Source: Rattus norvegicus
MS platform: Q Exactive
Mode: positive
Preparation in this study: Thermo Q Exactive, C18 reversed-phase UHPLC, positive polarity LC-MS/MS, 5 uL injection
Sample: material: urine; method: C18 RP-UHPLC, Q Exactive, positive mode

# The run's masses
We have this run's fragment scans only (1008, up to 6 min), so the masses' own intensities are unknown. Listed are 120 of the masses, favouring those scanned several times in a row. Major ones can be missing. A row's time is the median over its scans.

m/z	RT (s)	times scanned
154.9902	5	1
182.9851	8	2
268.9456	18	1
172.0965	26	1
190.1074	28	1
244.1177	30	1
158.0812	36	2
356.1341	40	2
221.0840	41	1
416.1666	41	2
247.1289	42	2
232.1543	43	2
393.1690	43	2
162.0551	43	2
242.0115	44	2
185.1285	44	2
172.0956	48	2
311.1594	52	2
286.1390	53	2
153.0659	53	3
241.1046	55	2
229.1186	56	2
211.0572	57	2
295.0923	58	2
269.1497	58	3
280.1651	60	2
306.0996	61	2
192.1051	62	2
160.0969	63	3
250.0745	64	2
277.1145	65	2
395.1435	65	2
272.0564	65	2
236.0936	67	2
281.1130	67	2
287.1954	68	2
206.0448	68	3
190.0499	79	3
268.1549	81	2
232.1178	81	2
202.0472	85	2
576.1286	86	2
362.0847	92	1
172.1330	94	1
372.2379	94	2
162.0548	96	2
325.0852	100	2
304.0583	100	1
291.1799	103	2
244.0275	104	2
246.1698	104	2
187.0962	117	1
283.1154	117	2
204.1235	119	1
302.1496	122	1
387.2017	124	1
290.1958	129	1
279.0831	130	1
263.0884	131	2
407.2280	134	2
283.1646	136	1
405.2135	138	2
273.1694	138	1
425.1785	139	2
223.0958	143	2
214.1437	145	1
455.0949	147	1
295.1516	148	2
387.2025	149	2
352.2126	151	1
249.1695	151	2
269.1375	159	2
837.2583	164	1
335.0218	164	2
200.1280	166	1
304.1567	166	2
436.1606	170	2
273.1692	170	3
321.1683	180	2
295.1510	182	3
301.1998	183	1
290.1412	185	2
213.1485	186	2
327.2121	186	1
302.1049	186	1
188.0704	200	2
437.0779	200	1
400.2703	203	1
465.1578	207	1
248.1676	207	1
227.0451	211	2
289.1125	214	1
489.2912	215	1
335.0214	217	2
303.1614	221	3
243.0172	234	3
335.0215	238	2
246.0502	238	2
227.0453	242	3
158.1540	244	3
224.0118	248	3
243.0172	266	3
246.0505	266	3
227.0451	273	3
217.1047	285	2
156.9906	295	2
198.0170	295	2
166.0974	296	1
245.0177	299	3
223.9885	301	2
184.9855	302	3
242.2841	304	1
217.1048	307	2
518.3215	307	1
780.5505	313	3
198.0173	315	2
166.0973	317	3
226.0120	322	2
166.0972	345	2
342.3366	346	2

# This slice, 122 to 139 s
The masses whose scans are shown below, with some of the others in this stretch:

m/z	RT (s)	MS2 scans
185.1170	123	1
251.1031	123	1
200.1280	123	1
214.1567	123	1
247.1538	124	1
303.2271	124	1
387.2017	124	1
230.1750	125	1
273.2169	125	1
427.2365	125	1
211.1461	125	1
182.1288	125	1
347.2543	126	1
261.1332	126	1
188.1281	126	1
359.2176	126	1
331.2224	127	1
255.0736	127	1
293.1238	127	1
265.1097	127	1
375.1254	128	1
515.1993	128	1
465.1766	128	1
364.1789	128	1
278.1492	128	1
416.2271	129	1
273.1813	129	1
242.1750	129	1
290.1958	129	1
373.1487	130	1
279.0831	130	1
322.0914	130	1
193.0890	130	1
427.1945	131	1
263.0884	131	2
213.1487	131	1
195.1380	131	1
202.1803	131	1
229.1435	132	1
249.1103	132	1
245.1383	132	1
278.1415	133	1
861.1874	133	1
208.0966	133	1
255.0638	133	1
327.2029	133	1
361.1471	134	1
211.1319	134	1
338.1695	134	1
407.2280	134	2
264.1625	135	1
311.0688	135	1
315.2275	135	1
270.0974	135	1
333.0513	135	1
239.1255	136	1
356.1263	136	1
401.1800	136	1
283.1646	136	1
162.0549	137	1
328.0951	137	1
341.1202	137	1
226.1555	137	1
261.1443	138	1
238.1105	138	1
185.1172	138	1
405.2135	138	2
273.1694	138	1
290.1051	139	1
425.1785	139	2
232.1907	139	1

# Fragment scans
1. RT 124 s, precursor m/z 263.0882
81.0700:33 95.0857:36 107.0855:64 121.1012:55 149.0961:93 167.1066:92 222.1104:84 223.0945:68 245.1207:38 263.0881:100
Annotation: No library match. No confident formula. Low-mass fragments fit 149.0961 C10H13O+, 121.1012 C9H13+, 107.0855 C8H11+, 95.0857 C7H11+, 81.0700 C6H9+.

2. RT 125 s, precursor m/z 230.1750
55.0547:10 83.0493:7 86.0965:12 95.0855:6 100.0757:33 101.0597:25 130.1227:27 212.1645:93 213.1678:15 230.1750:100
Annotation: Composition C12H24NO3+; not identified further. Estimated probability 1.00.
Peaks:
  55.0547 C4H7+
  83.0493 C5H7O+
  86.0965 C5H12N+
  95.0855 C7H11+
  100.0757 C5H10NO+
  101.0597 C5H9O2+
  130.1227 C7H16NO+
  212.1645 C12H22NO2+
  230.1750 precursor

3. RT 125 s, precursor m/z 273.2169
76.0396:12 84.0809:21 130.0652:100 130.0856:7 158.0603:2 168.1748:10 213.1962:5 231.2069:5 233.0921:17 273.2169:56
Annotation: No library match. Formula candidates: C14H29N2O3+ 0.81. If right, neutral C14H28N2O3, [M+H]+. Assuming C14H29N2O3+: assigned ions: 231.2069 C12H27N2O2+, 213.1962 C12H25N2O+, 168.1748 C11H22N+, 130.0856 C6H12NO2+, 130.0652 C9H8N+, 84.0809 C5H10N+, 76.0396 C2H6NO2+.

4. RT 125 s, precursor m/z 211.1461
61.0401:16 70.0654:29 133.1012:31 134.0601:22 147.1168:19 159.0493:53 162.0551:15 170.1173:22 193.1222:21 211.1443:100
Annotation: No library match. No confident formula. Low-mass fragments fit 147.1168 C11H15+, 133.1012 C10H13+, 70.0654 C4H8N+.

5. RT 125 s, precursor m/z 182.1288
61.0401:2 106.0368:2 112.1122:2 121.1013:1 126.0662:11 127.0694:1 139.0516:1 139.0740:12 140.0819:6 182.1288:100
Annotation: C9H16N3O+; most likely C9H15N3O as [M+H]+. No structure assigned. Estimated probability 0.86.
Peaks:
  112.1122 C7H14N+
  126.0662 C5H8N3O+
  139.0740 C6H9N3O+•
  140.0819 C6H10N3O+
  182.1288 precursor

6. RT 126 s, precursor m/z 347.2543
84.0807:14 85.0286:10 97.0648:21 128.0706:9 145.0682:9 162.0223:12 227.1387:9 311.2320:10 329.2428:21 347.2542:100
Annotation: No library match. Formula candidates: C17H35N2O5+ 0.66. If right, neutral C17H34N2O5, [M+H]+. Assuming C17H35N2O5+: fragments: 329.2428 C17H33N2O4+, 311.2320 C17H31N2O3+, 128.0706 C6H10NO2+, 97.0648 C6H9O+, 85.0286 C4H5O2+, 84.0807 C5H10N+. Precursor loses H2O to 329.2428.

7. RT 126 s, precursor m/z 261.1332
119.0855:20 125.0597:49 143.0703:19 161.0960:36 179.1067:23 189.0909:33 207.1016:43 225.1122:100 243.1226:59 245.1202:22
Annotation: C12H21O6+; most likely C12H20O6 as [M+H]+. No structure assigned. Estimated probability 0.95.
Peaks:
  119.0855 C9H11+
  125.0597 C7H9O2+
  143.0703 C7H11O3+
  161.0960 C11H13O+
  179.1067 C11H15O2+
  189.0909 C12H13O2+
  207.1016 C12H15O3+
  225.1122 C12H17O4+
  243.1226 C12H19O5+

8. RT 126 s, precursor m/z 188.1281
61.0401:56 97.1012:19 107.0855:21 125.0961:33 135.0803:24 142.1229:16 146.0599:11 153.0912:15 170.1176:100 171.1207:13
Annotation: C9H18NO3+; most likely C9H17NO3 as [M+H]+. No structure assigned. Estimated probability 0.93. Likely class: Fatty Acyls.
Peaks:
  97.1012 C7H13+
  107.0855 C8H11+
  125.0961 C8H13O+
  135.0803 C9H11O+
  142.1229 C8H16NO+
  153.0912 C9H13O2+
  170.1176 C9H16NO2+
Ranked candidates for C9H17NO3 [M+H]+:
  9-amino-9-oxononanoic acid, NC(=O)CCCCCCCC(=O)O: 52%
  8-amino-7-oxononanoic acid, CC(N)C(=O)CCCCCC(=O)O: 7%
  8-amino-2-methyl-8-oxooctanoic acid, CC(CCCCCC(N)=O)C(=O)O: 5%
  none of these: 36%

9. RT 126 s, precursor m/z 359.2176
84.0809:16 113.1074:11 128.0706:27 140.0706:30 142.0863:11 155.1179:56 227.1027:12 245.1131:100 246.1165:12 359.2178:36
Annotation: C17H31N2O6+; most likely C17H30N2O6 as [M+H]+. No structure assigned. Estimated probability 0.95. Likely class: Carboxylic acids and derivatives.
Peaks:
  84.0809 C5H10N+
  113.1074 C6H13N2+
  128.0706 C6H10NO2+
  140.0706 C7H10NO2+
  142.0863 C7H12NO2+
  155.1179 C8H15N2O+
  227.1027 C10H15N2O4+
  245.1131 C10H17N2O5+
  359.2178 precursor

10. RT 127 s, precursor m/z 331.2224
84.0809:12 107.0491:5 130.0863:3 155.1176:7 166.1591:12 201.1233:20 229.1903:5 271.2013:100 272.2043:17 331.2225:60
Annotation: Composition C16H31N2O5+; not identified further. This ion alone may not settle the call. Estimated probability 0.95.
Peaks:
  84.0809 C5H10N+
  107.0491 C7H7O+
  155.1176 C8H15N2O+
  166.1591 C11H20N+
  201.1233 C9H17N2O3+
  229.1903 C12H25N2O2+
  271.2013 C14H27N2O3+
  331.2225 precursor

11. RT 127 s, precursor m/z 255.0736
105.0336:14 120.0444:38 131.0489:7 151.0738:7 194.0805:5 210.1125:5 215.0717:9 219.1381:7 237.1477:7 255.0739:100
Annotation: Ion formula probably C12H12N2NaO3+. This ion alone may not settle the call. Estimated probability 0.84.
Peaks:
  105.0336 C7H5O+
  120.0444 C7H6NO+
  131.0489 C9H7O+
  255.0739 precursor

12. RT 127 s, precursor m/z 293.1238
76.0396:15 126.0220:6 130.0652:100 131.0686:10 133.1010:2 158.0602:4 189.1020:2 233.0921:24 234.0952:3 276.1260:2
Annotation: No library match. Formula candidates: C13H17N4O4+ 0.57. If right, neutral C13H16N4O4, [M+H]+. Assuming C13H17N4O4+: peaks explained: 233.0921 C12H13N2O3+, 130.0652 C9H8N+, 76.0396 C2H6NO2+.

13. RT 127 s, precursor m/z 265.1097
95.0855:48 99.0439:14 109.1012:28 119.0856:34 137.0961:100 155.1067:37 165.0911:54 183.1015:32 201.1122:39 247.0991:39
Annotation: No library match. Formula candidates: C11H21O5S+ 0.84; C14H18ClN2O+ 0.16. If right, neutral C11H20O5S, [M+H]+. Assuming C11H21O5S+: peaks explained: 247.0991 C11H19O4S+, 201.1122 C10H17O4+, 183.1015 C10H15O3+, 165.0911 C10H13O2+, 155.1067 C9H15O2+, 137.0961 C9H13O+, 119.0856 C9H11+, 109.1012 C8H13+, 99.0439 C5H7O2+, 95.0855 C7H11+. Precursor loses H2O to 247.0991.

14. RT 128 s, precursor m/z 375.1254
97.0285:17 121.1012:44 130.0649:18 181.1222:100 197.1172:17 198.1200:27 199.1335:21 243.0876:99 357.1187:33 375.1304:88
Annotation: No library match. No confident formula. Low-mass fragments fit 130.0649 C9H8N+, 121.1012 C9H13+, 97.0285 C5H5O2+.

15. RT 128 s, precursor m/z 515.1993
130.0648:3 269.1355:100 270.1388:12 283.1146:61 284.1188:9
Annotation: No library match. No confident formula.

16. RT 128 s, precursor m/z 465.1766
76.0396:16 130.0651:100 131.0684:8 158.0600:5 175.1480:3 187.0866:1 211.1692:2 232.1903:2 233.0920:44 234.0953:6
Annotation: Composition C24H25N4O6+; not identified further. Estimated probability 1.00.
Peaks:
  76.0396 C2H6NO2+
  130.0651 C9H8N+
  158.0600 C10H8NO+
  233.0920 C12H13N2O3+

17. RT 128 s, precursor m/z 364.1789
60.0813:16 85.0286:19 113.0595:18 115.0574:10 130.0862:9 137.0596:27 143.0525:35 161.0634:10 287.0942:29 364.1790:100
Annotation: Ion formula probably C16H30NO6S+. Estimated probability 0.51.
Peaks:
  60.0813 C3H10N+
  85.0286 C4H5O2+
  113.0595 C6H9O2+
  115.0574 C6H11S+
  130.0862 C6H12NO2+
  137.0596 C8H9O2+
  143.0525 C7H11OS+
  161.0634 C7H13O2S+
  287.0942 C13H19O5S+
  364.1790 precursor

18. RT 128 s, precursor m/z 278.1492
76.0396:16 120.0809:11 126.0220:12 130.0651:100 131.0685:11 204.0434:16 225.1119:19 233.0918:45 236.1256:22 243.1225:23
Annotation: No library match. No confident formula. Precursor loses C2H7N to 233.0918. Low-mass fragments fit 130.0651 C9H8N+, 120.0809 C8H10N+, 76.0396 C2H6NO2+.

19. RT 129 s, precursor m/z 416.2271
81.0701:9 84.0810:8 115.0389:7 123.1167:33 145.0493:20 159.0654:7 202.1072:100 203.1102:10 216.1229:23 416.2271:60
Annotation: C20H34NO8+; most likely C20H33NO8 as [M+H]+. No structure assigned. Estimated probability 0.92.
Peaks:
  81.0701 C6H9+
  84.0810 C5H10N+
  115.0389 C5H7O3+
  123.1167 C9H15+
  145.0493 C6H9O4+
  159.0654 C7H11O4+
  202.1072 C9H16NO4+
  216.1229 C10H18NO4+
  416.2271 precursor

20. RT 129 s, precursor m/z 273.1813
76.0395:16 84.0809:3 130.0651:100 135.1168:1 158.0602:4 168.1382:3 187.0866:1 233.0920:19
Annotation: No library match. Formula candidates: C13H25N2O4+ 0.51. If right, neutral C13H24N2O4, [M+H]+. Assuming C13H25N2O4+: assigned product ions: 130.0651 C9H8N+, 76.0395 C2H6NO2+.

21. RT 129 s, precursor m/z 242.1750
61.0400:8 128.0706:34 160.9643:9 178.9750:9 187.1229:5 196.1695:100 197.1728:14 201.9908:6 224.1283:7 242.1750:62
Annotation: C13H24NO3+; most likely C13H23NO3 as [M+H]+. No structure assigned. Estimated probability 0.96. Likely class: Carboxylic acids and derivatives.
Peaks:
  128.0706 C6H10NO2+
  196.1695 C12H22NO+
  242.1750 precursor

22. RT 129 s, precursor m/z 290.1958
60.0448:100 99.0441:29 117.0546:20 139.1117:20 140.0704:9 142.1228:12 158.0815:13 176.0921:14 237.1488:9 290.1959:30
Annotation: C14H28NO5+; most likely C14H27NO5 as [M+H]+. No structure assigned. Estimated probability 0.78.
Peaks:
  60.0448 C2H6NO+
  99.0441 C5H7O2+
  117.0546 C5H9O3+
  139.1117 C9H15O+
  140.0704 C7H10NO2+
  142.1228 C8H16NO+
  158.0815 C7H12NO3+
  176.0921 C7H14NO4+
  237.1488 C14H21O3+
  290.1959 precursor

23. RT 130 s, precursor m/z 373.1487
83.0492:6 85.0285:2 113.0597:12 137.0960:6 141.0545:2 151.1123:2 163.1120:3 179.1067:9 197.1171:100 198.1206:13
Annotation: C17H25O9+; most likely C17H24O9 as [M+H]+. No structure assigned. Estimated probability 0.81.
Peaks:
  83.0492 C5H7O+
  113.0597 C6H9O2+
  137.0960 C9H13O+
  179.1067 C11H15O2+
  197.1171 C11H17O3+
Ranked candidates for C17H24O9 [M+H]+:
  Glycosylatelactone A, CCc1c(OC2OC(C(=O)O)C(O)C(O)C2O)cc(C(C)CC)oc1=O: 11%
  none of these: 89%

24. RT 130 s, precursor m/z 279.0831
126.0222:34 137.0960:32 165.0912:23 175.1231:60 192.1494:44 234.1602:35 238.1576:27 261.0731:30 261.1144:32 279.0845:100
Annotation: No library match. No confident formula. Precursor loses H2O to 261.0731. Low-mass fragments fit 137.0960 C9H13O+.

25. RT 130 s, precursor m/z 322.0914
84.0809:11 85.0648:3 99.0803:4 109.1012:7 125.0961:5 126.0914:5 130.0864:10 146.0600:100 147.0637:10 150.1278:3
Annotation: C15H16NO7+; most likely C15H15NO7 as [M+H]+. No structure assigned. Estimated probability 0.92. Likely class: Organooxygen compounds.
Peaks:
  84.0809 C5H10N+
  126.0914 C7H12NO+
  146.0600 C9H8NO+
Ranked candidates for C15H15NO7 [M+H]+:
  8-Hydroxyquinoline glucuronide, O=C(O)C1OC(Oc2cccc3cccnc23)C(O)C(O)C1O: 10%
  none of these: 90%

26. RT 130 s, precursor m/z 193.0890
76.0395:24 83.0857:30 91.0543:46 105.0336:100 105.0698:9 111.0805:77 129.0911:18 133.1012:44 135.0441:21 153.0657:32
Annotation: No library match. No confident formula. Low-mass fragments fit 129.0911 C7H13O2+, 83.0857 C6H11+.

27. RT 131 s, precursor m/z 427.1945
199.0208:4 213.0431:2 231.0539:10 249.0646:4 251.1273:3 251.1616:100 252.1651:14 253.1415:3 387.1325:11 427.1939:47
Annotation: C19H32NaO9+; most likely C19H32O9 as [M+Na]+. No structure assigned. Estimated probability 0.94.
Peaks:
  199.0208 C6H8NaO6+
  251.1616 C13H24NaO3+
  427.1939 precursor

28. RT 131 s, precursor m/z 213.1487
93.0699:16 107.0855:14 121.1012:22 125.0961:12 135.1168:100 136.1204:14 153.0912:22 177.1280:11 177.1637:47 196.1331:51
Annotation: C12H21O3+; most likely C12H20O3 as [M+H]+. No structure assigned. Estimated probability 0.92.
Peaks:
  93.0699 C7H9+
  107.0855 C8H11+
  121.1012 C9H13+
  125.0961 C8H13O+
  135.1168 C10H15+
  153.0912 C9H13O2+
  177.1280 C12H17O+

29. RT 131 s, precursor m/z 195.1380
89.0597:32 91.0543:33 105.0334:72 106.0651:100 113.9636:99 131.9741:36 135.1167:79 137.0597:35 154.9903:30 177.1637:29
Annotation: C12H19O2+; most likely C12H18O2 as [M+H]+. No structure assigned.

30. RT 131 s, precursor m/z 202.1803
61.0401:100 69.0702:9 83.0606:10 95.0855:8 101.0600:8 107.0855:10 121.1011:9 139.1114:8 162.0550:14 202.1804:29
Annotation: Ion formula probably C11H24NO2+. Some main peaks are unassigned, so the spectrum may be mixed.

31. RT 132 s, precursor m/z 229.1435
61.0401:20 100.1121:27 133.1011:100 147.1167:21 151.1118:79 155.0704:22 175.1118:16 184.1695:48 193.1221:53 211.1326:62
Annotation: C12H21O4+; most likely C12H20O4 as [M+H]+. No structure assigned. Estimated probability 0.92.
Peaks:
  133.1011 C10H13+
  147.1167 C11H15+
  151.1118 C10H15O+
  155.0704 C8H11O3+
  175.1118 C12H15O+
  193.1221 C12H17O2+
  211.1326 C12H19O3+
Ranked candidates for C12H20O4 [M+H]+:
  11-hydroxy-9,10-dihydrojasmonic acid, CC(O)CCCC1C(=O)CCC1CC(=O)O: 9%
  12-hydroxy-9,10-dihydrojasmonic acid, O=C(O)CC1CCC(=O)C1CCCCCO: 6%
  CCC(O)CCC1C(=O)CCC1CC(=O)O (in silico): 3%
  none of these: 82%

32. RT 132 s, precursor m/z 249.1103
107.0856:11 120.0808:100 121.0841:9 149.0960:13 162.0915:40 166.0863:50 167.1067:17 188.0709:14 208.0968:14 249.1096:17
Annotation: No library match. No confident formula. Low-mass fragments fit 149.0960 C10H13O+, 120.0808 C8H10N+, 107.0856 C8H11+.

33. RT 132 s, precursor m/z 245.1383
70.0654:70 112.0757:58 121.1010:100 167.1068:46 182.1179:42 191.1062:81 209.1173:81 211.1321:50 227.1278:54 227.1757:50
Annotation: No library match. No confident formula. Precursor loses H2O to 227.1278, 2 H2O to 209.1173, 3 H2O to 191.1062. Low-mass fragments fit 121.1010 C9H13+, 112.0757 C6H10NO+, 70.0654 C4H8N+.

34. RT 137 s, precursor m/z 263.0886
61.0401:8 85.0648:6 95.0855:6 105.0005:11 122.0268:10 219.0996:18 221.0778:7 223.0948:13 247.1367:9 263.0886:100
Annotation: C12H16NaO5+; most likely C12H16O5 as [M+Na]+. No structure assigned. This ion alone may not settle the call. Estimated probability 0.90.
Peaks:
  85.0648 C5H9O+
  95.0855 C7H11+
  219.0996 C11H16NaO3+
  221.0778 C10H14NaO4+
  263.0886 precursor

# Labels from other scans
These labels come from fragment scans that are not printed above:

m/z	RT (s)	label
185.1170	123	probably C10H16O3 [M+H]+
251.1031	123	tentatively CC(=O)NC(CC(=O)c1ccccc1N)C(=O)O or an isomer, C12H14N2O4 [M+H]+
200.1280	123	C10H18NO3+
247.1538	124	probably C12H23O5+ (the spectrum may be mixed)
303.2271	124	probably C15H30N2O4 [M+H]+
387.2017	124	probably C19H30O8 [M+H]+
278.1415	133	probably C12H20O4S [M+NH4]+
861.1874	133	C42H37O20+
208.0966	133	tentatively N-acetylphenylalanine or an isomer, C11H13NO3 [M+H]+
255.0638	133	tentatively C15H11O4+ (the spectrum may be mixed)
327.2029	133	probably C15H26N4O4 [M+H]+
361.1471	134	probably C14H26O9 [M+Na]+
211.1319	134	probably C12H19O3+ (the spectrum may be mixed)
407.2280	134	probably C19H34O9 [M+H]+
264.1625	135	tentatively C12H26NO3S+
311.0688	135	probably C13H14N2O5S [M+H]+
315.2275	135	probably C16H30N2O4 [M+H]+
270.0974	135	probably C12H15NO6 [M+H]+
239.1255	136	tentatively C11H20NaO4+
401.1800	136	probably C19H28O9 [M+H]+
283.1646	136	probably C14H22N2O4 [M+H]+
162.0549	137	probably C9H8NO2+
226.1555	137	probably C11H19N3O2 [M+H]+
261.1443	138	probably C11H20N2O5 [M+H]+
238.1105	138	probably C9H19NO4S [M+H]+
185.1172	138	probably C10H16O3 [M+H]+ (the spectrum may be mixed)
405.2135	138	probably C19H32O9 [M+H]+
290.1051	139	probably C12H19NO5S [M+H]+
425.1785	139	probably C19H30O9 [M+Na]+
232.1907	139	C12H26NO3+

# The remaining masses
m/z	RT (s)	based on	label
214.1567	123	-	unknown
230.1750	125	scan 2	C12H24NO3+
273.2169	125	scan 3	unknown
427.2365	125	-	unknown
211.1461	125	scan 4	unknown
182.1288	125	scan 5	probably C9H15N3O [M+H]+
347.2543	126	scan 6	unknown
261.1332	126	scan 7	probably C12H20O6 [M+H]+
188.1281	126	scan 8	probably C9H17NO3 [M+H]+
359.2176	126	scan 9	probably C17H30N2O6 [M+H]+
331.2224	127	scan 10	probably C16H31N2O5+
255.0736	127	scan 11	tentatively C12H12N2NaO3+
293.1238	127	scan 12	unknown
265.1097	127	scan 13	unknown
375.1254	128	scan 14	unknown
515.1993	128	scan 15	unknown
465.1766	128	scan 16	C24H25N4O6+
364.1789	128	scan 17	tentatively C16H30NO6S+
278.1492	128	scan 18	unknown
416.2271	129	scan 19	probably C20H33NO8 [M+H]+
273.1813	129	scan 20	unknown
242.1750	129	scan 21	probably C13H23NO3 [M+H]+
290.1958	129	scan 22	probably C14H27NO5 [M+H]+
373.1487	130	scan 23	probably C17H24O9 [M+H]+
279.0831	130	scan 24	unknown
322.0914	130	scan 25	probably C15H15NO7 [M+H]+
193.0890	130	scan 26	unknown
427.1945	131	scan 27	probably C19H32O9 [M+Na]+
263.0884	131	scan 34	probably C12H16O5 [M+Na]+
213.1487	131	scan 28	probably C12H20O3 [M+H]+
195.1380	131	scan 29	probably C12H18O2 [M+H]+
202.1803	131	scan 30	tentatively C11H24NO2+ (the spectrum may be mixed)
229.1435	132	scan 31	probably C12H20O4 [M+H]+
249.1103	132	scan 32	unknown
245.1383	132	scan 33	unknown
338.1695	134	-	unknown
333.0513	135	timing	probably [M+Na]+ of the molecule that gives 311.0688 (C13H14N2O5S)
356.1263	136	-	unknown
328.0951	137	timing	probably [M+NH4]+ of the molecule that gives 311.0688 (C13H14N2O5S)
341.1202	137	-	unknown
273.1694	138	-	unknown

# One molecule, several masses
- At 135 s, 3 masses probably come from one molecule, C13H14N2O5S: 311.0688 [M+H]+, 333.0513 [M+Na]+ and 328.0951 [M+NH4]+.